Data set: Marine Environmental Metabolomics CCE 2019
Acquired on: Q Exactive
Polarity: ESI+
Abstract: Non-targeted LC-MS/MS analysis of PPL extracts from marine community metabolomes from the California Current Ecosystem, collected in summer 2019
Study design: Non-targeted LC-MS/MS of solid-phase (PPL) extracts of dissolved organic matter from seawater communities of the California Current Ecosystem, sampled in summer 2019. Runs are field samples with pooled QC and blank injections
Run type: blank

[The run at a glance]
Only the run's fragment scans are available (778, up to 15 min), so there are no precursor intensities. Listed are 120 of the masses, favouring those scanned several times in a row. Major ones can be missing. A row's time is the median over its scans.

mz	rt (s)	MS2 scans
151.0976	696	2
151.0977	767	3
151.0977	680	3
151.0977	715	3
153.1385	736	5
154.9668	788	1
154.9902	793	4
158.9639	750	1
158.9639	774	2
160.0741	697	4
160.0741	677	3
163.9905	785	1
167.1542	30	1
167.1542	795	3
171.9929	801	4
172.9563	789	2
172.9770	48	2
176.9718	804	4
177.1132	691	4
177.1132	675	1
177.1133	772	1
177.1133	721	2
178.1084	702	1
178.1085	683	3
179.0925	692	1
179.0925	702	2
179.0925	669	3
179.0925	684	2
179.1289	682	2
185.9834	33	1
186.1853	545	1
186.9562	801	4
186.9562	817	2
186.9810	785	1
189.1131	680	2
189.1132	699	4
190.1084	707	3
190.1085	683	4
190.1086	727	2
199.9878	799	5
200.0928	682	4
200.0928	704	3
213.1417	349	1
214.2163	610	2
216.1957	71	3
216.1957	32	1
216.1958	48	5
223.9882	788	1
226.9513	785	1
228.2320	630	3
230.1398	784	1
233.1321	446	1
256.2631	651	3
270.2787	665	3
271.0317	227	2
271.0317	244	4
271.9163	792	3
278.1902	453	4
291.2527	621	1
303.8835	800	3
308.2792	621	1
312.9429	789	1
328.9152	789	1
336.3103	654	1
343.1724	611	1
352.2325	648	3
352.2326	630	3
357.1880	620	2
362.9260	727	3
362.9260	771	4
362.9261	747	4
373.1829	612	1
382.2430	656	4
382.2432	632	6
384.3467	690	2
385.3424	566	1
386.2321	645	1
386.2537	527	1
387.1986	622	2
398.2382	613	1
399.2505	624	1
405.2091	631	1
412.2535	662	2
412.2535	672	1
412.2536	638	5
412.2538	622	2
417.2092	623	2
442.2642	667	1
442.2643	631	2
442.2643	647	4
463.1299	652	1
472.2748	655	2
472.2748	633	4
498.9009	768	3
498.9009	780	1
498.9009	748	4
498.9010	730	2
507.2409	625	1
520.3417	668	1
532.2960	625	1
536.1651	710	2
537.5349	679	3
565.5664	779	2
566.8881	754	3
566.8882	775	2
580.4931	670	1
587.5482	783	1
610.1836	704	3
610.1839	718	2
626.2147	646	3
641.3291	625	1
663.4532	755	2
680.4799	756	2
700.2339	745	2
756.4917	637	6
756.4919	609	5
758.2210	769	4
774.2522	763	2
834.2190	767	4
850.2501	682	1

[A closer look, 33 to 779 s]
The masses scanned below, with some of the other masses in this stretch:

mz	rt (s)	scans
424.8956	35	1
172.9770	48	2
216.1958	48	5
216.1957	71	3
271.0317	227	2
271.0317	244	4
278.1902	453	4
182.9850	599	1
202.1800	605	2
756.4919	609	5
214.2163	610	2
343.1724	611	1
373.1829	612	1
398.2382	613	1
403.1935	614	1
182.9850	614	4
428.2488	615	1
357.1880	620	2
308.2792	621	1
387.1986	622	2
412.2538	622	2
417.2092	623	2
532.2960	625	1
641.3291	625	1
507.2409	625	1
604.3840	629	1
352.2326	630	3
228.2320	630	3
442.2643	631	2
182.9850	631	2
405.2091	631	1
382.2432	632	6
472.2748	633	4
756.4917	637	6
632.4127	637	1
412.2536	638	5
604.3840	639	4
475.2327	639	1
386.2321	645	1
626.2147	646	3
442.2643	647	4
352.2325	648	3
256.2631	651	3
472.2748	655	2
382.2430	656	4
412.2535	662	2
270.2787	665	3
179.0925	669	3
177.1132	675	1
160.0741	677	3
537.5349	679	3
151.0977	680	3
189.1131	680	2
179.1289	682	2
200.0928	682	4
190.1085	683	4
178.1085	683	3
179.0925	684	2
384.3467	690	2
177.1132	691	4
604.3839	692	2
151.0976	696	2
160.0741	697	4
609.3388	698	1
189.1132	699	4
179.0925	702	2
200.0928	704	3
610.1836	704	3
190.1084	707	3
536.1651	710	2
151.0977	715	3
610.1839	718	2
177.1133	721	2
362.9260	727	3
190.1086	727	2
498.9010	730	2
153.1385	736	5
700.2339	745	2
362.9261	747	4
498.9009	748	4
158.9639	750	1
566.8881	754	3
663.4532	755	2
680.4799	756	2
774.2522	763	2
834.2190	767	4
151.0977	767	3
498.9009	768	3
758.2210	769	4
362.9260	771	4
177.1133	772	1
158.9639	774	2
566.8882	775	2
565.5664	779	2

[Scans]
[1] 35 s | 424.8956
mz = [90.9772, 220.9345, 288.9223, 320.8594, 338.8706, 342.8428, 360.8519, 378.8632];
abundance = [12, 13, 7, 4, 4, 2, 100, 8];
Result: Reads as inorganic or metal-containing ion.

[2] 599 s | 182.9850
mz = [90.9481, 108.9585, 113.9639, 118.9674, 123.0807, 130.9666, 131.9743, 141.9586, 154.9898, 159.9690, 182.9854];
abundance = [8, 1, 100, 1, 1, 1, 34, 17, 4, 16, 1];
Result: Reads as inorganic or metal-containing ion.

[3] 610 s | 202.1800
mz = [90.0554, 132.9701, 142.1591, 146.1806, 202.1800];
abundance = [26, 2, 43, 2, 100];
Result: Likely formula C11H23NO2 ([M+H]+, ion C11H24NO2+).
Assigned peaks:
202.1800 = C11H24NO2+ precursor
142.1591 = C9H20N+ (loss of C2H4O2)
90.0554 = C3H8NO2+

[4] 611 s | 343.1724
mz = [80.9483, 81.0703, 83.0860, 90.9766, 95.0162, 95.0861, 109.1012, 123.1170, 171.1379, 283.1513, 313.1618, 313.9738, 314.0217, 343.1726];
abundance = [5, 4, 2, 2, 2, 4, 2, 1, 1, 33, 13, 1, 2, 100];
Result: Likely formula C15H28O7 ([M+Na]+, ion C15H28NaO7+). This ion alone may not settle the call.
Assigned peaks:
343.1726 = C15H28NaO7+ precursor
313.1618 = C14H26NaO6+ (loss of CH2O)
283.1513 = C13H24NaO5+ (loss of C2H4O2)
171.1379 = C10H19O2+
109.1012 = C8H13+
95.0861 = C7H11+
83.0860 = C6H11+
81.0703 = C6H9+

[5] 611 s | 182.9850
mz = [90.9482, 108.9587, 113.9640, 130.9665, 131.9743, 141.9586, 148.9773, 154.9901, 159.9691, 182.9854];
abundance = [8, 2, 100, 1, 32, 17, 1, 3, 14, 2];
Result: Reads as inorganic or metal-containing ion.

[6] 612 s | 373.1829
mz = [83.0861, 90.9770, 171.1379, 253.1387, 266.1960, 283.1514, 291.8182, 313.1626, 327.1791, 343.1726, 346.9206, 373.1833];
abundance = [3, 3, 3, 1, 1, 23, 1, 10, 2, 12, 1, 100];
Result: Likely formula C16H30O8 ([M+Na]+, ion C16H30NaO8+).
Assigned peaks:
373.1833 = C16H30NaO8+ precursor
343.1726 = C15H28NaO7+ (loss of CH2O)
327.1791 = C15H28NaO6+ (loss of CH2O2)
313.1626 = C14H26NaO6+ (loss of C2H4O2)
283.1514 = C13H24NaO5+ (loss of C3H6O3)
171.1379 = C10H19O2+
83.0861 = C6H11+

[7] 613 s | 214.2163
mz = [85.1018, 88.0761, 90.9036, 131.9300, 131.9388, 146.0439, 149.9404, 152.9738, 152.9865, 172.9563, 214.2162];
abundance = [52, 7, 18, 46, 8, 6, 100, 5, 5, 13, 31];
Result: Tentative composition C13H28NO+. Some main peaks are unassigned, so the spectrum may be mixed.

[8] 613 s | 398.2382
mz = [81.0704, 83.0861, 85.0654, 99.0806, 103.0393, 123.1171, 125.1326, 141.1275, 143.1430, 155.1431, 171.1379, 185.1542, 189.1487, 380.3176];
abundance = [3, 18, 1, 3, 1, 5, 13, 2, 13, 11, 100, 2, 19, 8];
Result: Tentative composition C17H36NO9+.
Assigned peaks:
189.1487 = C10H21O3+
171.1379 = C10H19O2+
155.1431 = C10H19O+
143.1430 = C9H19O+
125.1326 = C9H17+
123.1171 = C9H15+
83.0861 = C6H11+

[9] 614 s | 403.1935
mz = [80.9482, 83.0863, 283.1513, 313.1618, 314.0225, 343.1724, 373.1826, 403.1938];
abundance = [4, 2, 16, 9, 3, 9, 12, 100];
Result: Tentative composition C17H32NaO9+.
Assigned peaks:
403.1938 = C17H32NaO9+ precursor
343.1724 = C15H28NaO7+ (loss of C2H4O2)
313.1618 = C14H26NaO6+ (loss of C3H6O3)
283.1513 = C13H24NaO5+
83.0863 = C6H11+

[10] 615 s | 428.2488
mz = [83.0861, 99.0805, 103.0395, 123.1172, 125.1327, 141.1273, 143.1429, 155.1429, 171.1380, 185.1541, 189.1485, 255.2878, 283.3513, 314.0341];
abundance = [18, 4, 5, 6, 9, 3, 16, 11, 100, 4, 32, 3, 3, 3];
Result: Ranked ion formulas (unconfirmed): C18H38NO10+ 0.82. Top candidate: [M+NH4]+ of C18H34O10. Assuming C18H38NO10+: peaks explained: 189.1485 C10H21O3+, 171.1380 C10H19O2+, 155.1429 C10H19O+, 143.1429 C9H19O+, 125.1327 C9H17+, 123.1172 C9H15+, 103.0395 C4H7O3+, 99.0805 C6H11O+, 83.0861 C6H11+.

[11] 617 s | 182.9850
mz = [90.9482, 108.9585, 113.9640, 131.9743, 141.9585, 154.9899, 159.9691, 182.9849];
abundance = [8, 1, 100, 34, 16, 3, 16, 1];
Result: Reads as inorganic or metal-containing ion.

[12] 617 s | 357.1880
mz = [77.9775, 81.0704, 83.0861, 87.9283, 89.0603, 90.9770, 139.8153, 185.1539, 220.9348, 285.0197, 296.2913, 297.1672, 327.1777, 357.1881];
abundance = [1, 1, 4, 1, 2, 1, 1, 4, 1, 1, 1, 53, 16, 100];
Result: Likely formula C16H30O7 ([M+Na]+, ion C16H30NaO7+).
Assigned peaks:
357.1881 = C16H30NaO7+ precursor
327.1777 = C15H28NaO6+ (loss of CH2O)
297.1672 = C14H26NaO5+ (loss of C2H4O2)
185.1539 = C11H21O2+
83.0861 = C6H11+

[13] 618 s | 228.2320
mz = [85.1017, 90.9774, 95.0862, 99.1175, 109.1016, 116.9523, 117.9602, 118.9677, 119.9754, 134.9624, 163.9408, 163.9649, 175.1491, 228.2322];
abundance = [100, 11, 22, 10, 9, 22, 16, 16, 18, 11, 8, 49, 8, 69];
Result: The ion is C14H30NO+.

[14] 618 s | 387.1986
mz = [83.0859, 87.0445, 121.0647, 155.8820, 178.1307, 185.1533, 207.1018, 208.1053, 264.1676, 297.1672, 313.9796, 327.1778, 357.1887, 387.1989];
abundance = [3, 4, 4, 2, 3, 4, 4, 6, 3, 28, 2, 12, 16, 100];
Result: Tentative composition C17H32NaO8+.
Assigned peaks:
387.1989 = C17H32NaO8+ precursor
357.1887 = C16H30NaO7+ (loss of CH2O)
327.1778 = C15H28NaO6+ (loss of C2H4O2)
297.1672 = C14H26NaO5+ (loss of C3H6O3)
207.1018 = C12H15O3+
185.1533 = C11H21O2+
121.0647 = C8H9O+
87.0445 = C4H7O2+
83.0859 = C6H11+

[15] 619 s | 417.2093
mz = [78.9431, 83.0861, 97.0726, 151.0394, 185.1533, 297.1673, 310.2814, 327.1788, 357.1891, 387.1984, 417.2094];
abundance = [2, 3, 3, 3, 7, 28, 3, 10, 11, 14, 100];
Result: Likely formula C18H34O9 ([M+Na]+, ion C18H34NaO9+). This ion alone may not settle the call.
Assigned peaks:
417.2094 = C18H34NaO9+ precursor
387.1984 = C17H32NaO8+ (loss of CH2O)
357.1891 = C16H30NaO7+ (loss of C2H4O2)
327.1788 = C15H28NaO6+ (loss of C3H6O3)
297.1673 = C14H26NaO5+
185.1533 = C11H21O2+
151.0394 = C8H7O3+
83.0861 = C6H11+

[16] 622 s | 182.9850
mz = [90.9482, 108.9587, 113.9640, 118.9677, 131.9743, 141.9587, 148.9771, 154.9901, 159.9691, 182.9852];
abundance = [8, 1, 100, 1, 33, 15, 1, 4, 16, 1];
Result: Reads as inorganic or metal-containing ion.

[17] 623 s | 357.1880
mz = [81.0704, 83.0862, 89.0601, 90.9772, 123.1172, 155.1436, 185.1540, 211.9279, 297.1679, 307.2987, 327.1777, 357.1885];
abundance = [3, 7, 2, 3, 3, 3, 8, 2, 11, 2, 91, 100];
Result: Tentative composition C16H30NaO7+.
Assigned peaks:
357.1885 = C16H30NaO7+ precursor
327.1777 = C15H28NaO6+ (loss of CH2O)
297.1679 = C14H26NaO5+ (loss of C2H4O2)
185.1540 = C11H21O2+
83.0862 = C6H11+

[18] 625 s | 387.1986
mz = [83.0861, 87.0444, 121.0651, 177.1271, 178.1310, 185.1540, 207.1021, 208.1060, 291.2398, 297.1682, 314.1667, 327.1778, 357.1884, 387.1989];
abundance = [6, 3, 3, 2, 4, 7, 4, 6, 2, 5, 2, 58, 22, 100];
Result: Tentative composition C17H32NaO8+.
Assigned peaks:
387.1989 = C17H32NaO8+ precursor
357.1884 = C16H30NaO7+ (loss of CH2O)
327.1778 = C15H28NaO6+ (loss of C2H4O2)
297.1682 = C14H26NaO5+ (loss of C3H6O3)
207.1021 = C12H15O3+
185.1540 = C11H21O2+
121.0651 = C8H9O+
87.0444 = C4H7O2+
83.0861 = C6H11+

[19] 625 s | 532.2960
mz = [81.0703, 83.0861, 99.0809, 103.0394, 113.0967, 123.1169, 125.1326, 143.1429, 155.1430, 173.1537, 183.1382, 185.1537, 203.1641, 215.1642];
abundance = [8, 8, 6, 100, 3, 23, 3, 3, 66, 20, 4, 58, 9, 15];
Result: Ranked ion formulas (unconfirmed): C22H46NO13+ 0.45. By mass alone: 123.1169 C9H15+, 103.0394 C4H7O3+, 99.0809 C6H11O+, 83.0861 C6H11+, 81.0703 C6H9+.

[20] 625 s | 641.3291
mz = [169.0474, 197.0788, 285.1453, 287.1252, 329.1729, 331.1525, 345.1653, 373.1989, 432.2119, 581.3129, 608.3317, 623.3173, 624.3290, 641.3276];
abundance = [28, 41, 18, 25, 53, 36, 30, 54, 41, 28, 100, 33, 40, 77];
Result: Unassigned.

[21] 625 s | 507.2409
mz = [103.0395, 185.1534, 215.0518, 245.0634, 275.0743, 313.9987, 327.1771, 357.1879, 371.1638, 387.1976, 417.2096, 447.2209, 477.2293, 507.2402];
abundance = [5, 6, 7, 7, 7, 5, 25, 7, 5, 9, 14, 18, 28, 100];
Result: The ion is C21H40NaO12+. This ion alone may not settle the call.

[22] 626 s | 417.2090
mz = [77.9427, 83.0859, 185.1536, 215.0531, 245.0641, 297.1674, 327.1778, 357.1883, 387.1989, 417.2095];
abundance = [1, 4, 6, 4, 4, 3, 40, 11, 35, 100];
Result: Likely formula C18H34O9 ([M+Na]+, ion C18H34NaO9+). This ion alone may not settle the call.
Assigned peaks:
417.2095 = C18H34NaO9+ precursor
387.1989 = C17H32NaO8+ (loss of CH2O)
357.1883 = C16H30NaO7+ (loss of C2H4O2)
327.1778 = C15H28NaO6+ (loss of C3H6O3)
297.1674 = C14H26NaO5+
245.0641 = C8H14NaO7+
215.0531 = C7H12NaO6+
185.1536 = C11H21O2+
83.0859 = C6H11+

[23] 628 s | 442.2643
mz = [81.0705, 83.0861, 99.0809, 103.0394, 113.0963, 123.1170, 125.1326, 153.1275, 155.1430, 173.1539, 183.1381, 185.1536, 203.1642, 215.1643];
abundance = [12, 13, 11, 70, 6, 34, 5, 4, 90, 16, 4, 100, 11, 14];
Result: Likely formula C19H36O10 ([M+NH4]+, ion C19H40NO10+).
Assigned peaks:
215.1643 = C12H23O3+
203.1642 = C11H23O3+
185.1536 = C11H21O2+
183.1381 = C11H19O2+
173.1539 = C10H21O2+
155.1430 = C10H19O+
153.1275 = C10H17O+
125.1326 = C9H17+
123.1170 = C9H15+
113.0963 = C7H13O+
103.0394 = C4H7O3+
99.0809 = C6H11O+
83.0861 = C6H11+
81.0705 = C6H9+

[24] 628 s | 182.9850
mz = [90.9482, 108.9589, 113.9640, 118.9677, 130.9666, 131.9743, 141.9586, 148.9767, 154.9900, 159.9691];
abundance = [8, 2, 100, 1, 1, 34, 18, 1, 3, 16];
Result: Reads as inorganic or metal-containing ion.

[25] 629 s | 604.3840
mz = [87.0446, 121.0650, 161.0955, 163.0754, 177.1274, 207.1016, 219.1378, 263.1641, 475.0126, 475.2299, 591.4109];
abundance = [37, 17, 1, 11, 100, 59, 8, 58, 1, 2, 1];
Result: Likely Cc1cc(CCC(=O)OCCOCCOCCOC(=O)CCc2cc(C)c(O)c(C(C)(C)C)c2)cc(C(C)(C)C)c1O (C34H50O8, [M+NH4]+). Class: Benzene and substituted derivatives.
Structure candidates for C34H50O8 [M+NH4]+, most likely first:
85% Cc1cc(CCC(=O)OCCOCCOCCOC(=O)CCc2cc(C)c(O)c(C(C)(C)C)c2)cc(C(C)(C)C)c1O
15% not listed
Assigned peaks:
263.1641 = C16H23O3+
219.1378 = C14H19O2+
207.1016 = C12H15O3+
177.1274 = C12H17O+
163.0754 = C10H11O2+
121.0650 = C8H9O+
87.0446 = C4H7O2+

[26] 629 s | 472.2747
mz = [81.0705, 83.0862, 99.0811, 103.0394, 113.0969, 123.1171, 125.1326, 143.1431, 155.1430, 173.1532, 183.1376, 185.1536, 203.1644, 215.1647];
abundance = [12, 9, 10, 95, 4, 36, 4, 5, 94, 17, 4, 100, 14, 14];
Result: Likely formula C20H38O11 ([M+NH4]+, ion C20H42NO11+).
Assigned peaks:
215.1647 = C12H23O3+
203.1644 = C11H23O3+
185.1536 = C11H21O2+
183.1376 = C11H19O2+
173.1532 = C10H21O2+
155.1430 = C10H19O+
143.1431 = C9H19O+
125.1326 = C9H17+
123.1171 = C9H15+
113.0969 = C7H13O+
103.0394 = C4H7O3+
99.0811 = C6H11O+
83.0862 = C6H11+
81.0705 = C6H9+

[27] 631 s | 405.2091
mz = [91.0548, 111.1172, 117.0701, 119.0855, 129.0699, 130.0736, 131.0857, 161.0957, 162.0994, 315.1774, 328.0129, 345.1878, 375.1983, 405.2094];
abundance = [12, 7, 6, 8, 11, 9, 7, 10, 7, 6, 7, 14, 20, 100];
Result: By mass alone: 131.0857 C10H11+, 129.0699 C10H9+, 119.0855 C9H11+, 117.0701 C9H9+, 111.1172 C8H15+, 91.0548 C7H7+. Often a marker: 91.0548 (benzyl or tropylium); isomers are possible.

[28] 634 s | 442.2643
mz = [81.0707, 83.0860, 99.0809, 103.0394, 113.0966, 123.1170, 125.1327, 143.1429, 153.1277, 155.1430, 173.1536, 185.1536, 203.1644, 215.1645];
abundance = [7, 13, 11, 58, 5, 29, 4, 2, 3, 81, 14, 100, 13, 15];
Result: Likely formula C19H36O10 ([M+NH4]+, ion C19H40NO10+).
Assigned peaks:
215.1645 = C12H23O3+
203.1644 = C11H23O3+
185.1536 = C11H21O2+
173.1536 = C10H21O2+
155.1430 = C10H19O+
125.1327 = C9H17+
123.1170 = C9H15+
113.0966 = C7H13O+
103.0394 = C4H7O3+
99.0809 = C6H11O+
83.0860 = C6H11+
81.0707 = C6H9+

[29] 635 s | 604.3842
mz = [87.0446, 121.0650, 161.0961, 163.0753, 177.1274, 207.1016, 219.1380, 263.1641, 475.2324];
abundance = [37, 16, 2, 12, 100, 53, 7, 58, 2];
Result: Likely Cc1cc(CCC(=O)OCCOCCOCCOC(=O)CCc2cc(C)c(O)c(C(C)(C)C)c2)cc(C(C)(C)C)c1O (C34H50O8, [M+NH4]+).
Structure candidates for C34H50O8 [M+NH4]+, most likely first:
85% Cc1cc(CCC(=O)OCCOCCOCCOC(=O)CCc2cc(C)c(O)c(C(C)(C)C)c2)cc(C(C)(C)C)c1O
15% not listed
Assigned peaks:
263.1641 = C16H23O3+
219.1380 = C14H19O2+
207.1016 = C12H15O3+
177.1274 = C12H17O+
163.0753 = C10H11O2+
121.0650 = C8H9O+
87.0446 = C4H7O2+

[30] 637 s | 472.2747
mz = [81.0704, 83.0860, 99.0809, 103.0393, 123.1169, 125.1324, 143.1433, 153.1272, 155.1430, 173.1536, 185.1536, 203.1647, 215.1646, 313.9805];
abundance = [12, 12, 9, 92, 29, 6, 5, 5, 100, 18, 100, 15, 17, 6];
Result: Likely formula C20H38O11 ([M+NH4]+, ion C20H42NO11+).
Assigned peaks:
215.1646 = C12H23O3+
203.1647 = C11H23O3+
185.1536 = C11H21O2+
173.1536 = C10H21O2+
155.1430 = C10H19O+
153.1272 = C10H17O+
143.1433 = C9H19O+
125.1324 = C9H17+
123.1169 = C9H15+
103.0393 = C4H7O3+
99.0809 = C6H11O+
83.0860 = C6H11+
81.0704 = C6H9+

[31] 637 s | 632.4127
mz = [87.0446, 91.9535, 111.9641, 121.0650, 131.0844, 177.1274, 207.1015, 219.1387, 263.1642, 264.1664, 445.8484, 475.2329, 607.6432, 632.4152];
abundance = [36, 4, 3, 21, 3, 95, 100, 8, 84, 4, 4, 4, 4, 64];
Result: Likely formula C36H54O8 ([M+NH4]+, ion C36H58NO8+).
Structure candidates for C36H54O8 [M+NH4]+, most likely first:
16% Cc1cc(CCC(=O)OCCOCCCCOCCOC(=O)CCc2cc(C)c(O)c(C(C)(C)C)c2)cc(C(C)(C)C)c1O (in silico)
84% not listed
Assigned peaks:
632.4152 = C36H58NO8+ precursor
475.2329 = C26H35O8+
263.1642 = C16H23O3+
219.1387 = C14H19O2+
207.1015 = C12H15O3+
177.1274 = C12H17O+
121.0650 = C8H9O+
87.0446 = C4H7O2+

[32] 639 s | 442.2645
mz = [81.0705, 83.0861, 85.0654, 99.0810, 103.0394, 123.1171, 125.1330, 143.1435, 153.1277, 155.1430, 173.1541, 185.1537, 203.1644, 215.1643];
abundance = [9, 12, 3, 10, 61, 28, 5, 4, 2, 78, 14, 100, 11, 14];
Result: Likely formula C19H36O10 ([M+NH4]+, ion C19H40NO10+).
Assigned peaks:
215.1643 = C12H23O3+
203.1644 = C11H23O3+
185.1537 = C11H21O2+
173.1541 = C10H21O2+
155.1430 = C10H19O+
125.1330 = C9H17+
123.1171 = C9H15+
103.0394 = C4H7O3+
99.0810 = C6H11O+
83.0861 = C6H11+
81.0705 = C6H9+

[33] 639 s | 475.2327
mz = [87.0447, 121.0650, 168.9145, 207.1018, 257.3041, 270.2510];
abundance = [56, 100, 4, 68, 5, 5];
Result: Tentative composition C26H35O8+.
Structure candidates for C26H34O8 [M+H]+, most likely first:
23% Cc1cc(CCC(=O)OCCOCCOCCOC(=O)CCc2ccc(O)c(C)c2)ccc1O
5% COc1ccc(CCC(=O)OCCOCCOCCOC(=O)CCc2ccc(OC)cc2)cc1 (in silico)
72% not listed
Assigned peaks:
207.1018 = C12H15O3+
121.0650 = C8H9O+
87.0447 = C4H7O2+

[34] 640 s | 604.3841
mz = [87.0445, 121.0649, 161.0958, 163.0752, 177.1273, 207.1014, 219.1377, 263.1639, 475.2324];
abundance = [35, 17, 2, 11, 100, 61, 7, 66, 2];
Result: Likely Cc1cc(CCC(=O)OCCOCCOCCOC(=O)CCc2cc(C)c(O)c(C(C)(C)C)c2)cc(C(C)(C)C)c1O (C34H50O8, [M+NH4]+).
Structure candidates for C34H50O8 [M+NH4]+, most likely first:
85% Cc1cc(CCC(=O)OCCOCCOCCOC(=O)CCc2cc(C)c(O)c(C(C)(C)C)c2)cc(C(C)(C)C)c1O
15% not listed
Assigned peaks:
263.1639 = C16H23O3+
219.1377 = C14H19O2+
207.1014 = C12H15O3+
177.1273 = C12H17O+
163.0752 = C10H11O2+
121.0649 = C8H9O+
87.0445 = C4H7O2+

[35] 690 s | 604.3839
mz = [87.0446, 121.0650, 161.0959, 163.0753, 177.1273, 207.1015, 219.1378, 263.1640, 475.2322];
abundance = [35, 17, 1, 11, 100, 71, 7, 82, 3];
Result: Likely Cc1cc(CCC(=O)OCCOCCOCCOC(=O)CCc2cc(C)c(O)c(C(C)(C)C)c2)cc(C(C)(C)C)c1O (C34H50O8, [M+NH4]+). Class: Benzene and substituted derivatives.
Structure candidates for C34H50O8 [M+NH4]+, most likely first:
85% Cc1cc(CCC(=O)OCCOCCOCCOC(=O)CCc2cc(C)c(O)c(C(C)(C)C)c2)cc(C(C)(C)C)c1O
15% not listed
Assigned peaks:
263.1640 = C16H23O3+
219.1378 = C14H19O2+
207.1015 = C12H15O3+
177.1273 = C12H17O+
163.0753 = C10H11O2+
121.0650 = C8H9O+
87.0446 = C4H7O2+

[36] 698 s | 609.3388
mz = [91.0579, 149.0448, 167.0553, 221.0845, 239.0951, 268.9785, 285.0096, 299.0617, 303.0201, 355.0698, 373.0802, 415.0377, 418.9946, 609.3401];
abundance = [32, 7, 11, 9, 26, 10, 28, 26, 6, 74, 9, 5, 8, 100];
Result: The ion is C34H50NaO8+. This ion alone may not settle the call. Some main peaks are unassigned, so the spectrum may be mixed.

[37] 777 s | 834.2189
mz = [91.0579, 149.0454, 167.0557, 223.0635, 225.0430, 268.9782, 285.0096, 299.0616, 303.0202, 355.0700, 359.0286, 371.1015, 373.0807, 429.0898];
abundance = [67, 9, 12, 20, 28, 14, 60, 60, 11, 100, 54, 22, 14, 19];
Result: Reads as siloxane background ion.

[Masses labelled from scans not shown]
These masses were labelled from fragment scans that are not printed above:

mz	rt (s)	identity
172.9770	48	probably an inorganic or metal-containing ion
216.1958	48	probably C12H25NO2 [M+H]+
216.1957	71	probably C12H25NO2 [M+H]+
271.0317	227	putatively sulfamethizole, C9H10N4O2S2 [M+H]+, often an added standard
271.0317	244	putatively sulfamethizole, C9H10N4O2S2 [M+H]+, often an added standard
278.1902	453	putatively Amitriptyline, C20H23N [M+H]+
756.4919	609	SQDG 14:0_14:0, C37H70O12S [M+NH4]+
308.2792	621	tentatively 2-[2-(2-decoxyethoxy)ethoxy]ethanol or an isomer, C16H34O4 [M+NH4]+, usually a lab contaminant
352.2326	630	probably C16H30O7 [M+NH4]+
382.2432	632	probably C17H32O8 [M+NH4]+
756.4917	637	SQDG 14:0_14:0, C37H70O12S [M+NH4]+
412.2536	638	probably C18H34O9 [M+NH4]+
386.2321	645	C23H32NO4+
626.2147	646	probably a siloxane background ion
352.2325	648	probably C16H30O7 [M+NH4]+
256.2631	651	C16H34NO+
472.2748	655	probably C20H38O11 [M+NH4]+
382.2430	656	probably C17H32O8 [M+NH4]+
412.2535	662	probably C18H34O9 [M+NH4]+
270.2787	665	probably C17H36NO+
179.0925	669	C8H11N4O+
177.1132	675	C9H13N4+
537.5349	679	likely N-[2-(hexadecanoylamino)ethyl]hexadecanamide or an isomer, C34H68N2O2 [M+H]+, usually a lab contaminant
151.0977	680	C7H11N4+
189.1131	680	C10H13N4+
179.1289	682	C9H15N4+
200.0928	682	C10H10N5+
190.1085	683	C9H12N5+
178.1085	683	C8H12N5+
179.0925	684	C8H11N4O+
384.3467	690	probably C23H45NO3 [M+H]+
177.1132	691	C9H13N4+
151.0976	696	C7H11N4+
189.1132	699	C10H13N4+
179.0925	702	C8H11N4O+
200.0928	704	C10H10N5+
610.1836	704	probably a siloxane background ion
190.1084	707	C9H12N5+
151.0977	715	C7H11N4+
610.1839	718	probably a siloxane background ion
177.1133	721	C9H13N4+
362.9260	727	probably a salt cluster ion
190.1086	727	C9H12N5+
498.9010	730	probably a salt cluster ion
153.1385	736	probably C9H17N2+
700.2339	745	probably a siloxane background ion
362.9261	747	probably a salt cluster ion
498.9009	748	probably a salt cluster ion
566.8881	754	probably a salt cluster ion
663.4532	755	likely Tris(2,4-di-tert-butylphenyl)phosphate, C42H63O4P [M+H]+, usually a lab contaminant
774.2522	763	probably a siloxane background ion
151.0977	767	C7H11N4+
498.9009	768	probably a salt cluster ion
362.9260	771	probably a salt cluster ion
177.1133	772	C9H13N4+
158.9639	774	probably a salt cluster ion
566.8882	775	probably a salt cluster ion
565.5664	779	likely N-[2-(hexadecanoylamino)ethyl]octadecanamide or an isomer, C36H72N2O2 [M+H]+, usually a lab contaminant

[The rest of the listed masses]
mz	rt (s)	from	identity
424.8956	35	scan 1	probably an inorganic or metal-containing ion
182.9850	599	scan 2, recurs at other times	probably an inorganic or metal-containing ion (perhaps background, or a peak's tail)
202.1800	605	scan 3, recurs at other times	probably C11H23NO2 [M+H]+ (perhaps background, or a peak's tail)
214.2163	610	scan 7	tentatively C13H28NO+ (the spectrum may be mixed)
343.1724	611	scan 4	probably C15H28O7 [M+Na]+
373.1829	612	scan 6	probably C16H30O8 [M+Na]+
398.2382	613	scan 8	tentatively C17H36NO9+
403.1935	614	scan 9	tentatively C17H32NaO9+
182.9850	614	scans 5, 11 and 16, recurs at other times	probably an inorganic or metal-containing ion (perhaps background, or a peak's tail)
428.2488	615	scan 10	unknown
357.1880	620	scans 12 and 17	probably C16H30O7 [M+Na]+
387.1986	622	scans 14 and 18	tentatively C17H32NaO8+
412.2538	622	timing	probably [M+NH4]+ of the molecule that gives 417.2092 (C18H34O9)
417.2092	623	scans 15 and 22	probably C18H34O9 [M+Na]+
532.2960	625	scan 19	unknown
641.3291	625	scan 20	unknown
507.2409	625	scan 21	probably C21H40NaO12+
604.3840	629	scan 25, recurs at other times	likely Cc1cc(CCC(=O)OCCOCCOCCOC(=O)CCc2cc(C)c(O)c(C(C)(C)C)c2)cc(C(C)(C)C)c1O, C34H50O8 [M+NH4]+, usually a lab contaminant (perhaps background, or a peak's tail)
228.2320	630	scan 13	probably C14H30NO+
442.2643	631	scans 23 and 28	probably C19H36O10 [M+NH4]+
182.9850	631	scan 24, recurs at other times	probably an inorganic or metal-containing ion (perhaps background, or a peak's tail)
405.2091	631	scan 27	unknown
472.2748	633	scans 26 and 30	probably C20H38O11 [M+NH4]+
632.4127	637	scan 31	probably C36H54O8 [M+NH4]+
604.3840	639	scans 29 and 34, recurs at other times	likely Cc1cc(CCC(=O)OCCOCCOCCOC(=O)CCc2cc(C)c(O)c(C(C)(C)C)c2)cc(C(C)(C)C)c1O, C34H50O8 [M+NH4]+, usually a lab contaminant (perhaps background, or a peak's tail)
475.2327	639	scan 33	tentatively C26H35O8+
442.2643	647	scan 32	probably C19H36O10 [M+NH4]+
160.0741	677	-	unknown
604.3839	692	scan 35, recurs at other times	likely Cc1cc(CCC(=O)OCCOCCOCCOC(=O)CCc2cc(C)c(O)c(C(C)(C)C)c2)cc(C(C)(C)C)c1O, C34H50O8 [M+NH4]+, usually a lab contaminant (perhaps background, or a peak's tail)
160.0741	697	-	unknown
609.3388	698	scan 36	probably C34H50NaO8+ (the spectrum may be mixed)
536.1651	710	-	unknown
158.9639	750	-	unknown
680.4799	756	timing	probably [M+NH4]+ of the molecule that gives 663.4532 (likely Tris(2,4-di-tert-butylphenyl)phosphate), usually a lab contaminant
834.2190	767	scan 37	probably a siloxane background ion
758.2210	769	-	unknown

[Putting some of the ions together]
- At 623 s, 2 masses probably come from one molecule, C18H34O9: 417.2092 [M+Na]+ and 412.2538 [M+NH4]+.
- At 755 s, 2 masses probably come from one molecule, likely Tris(2,4-di-tert-butylphenyl)phosphate (C42H63O4P), usually a lab contaminant: 663.4532 [M+H]+ and 680.4799 [M+NH4]+.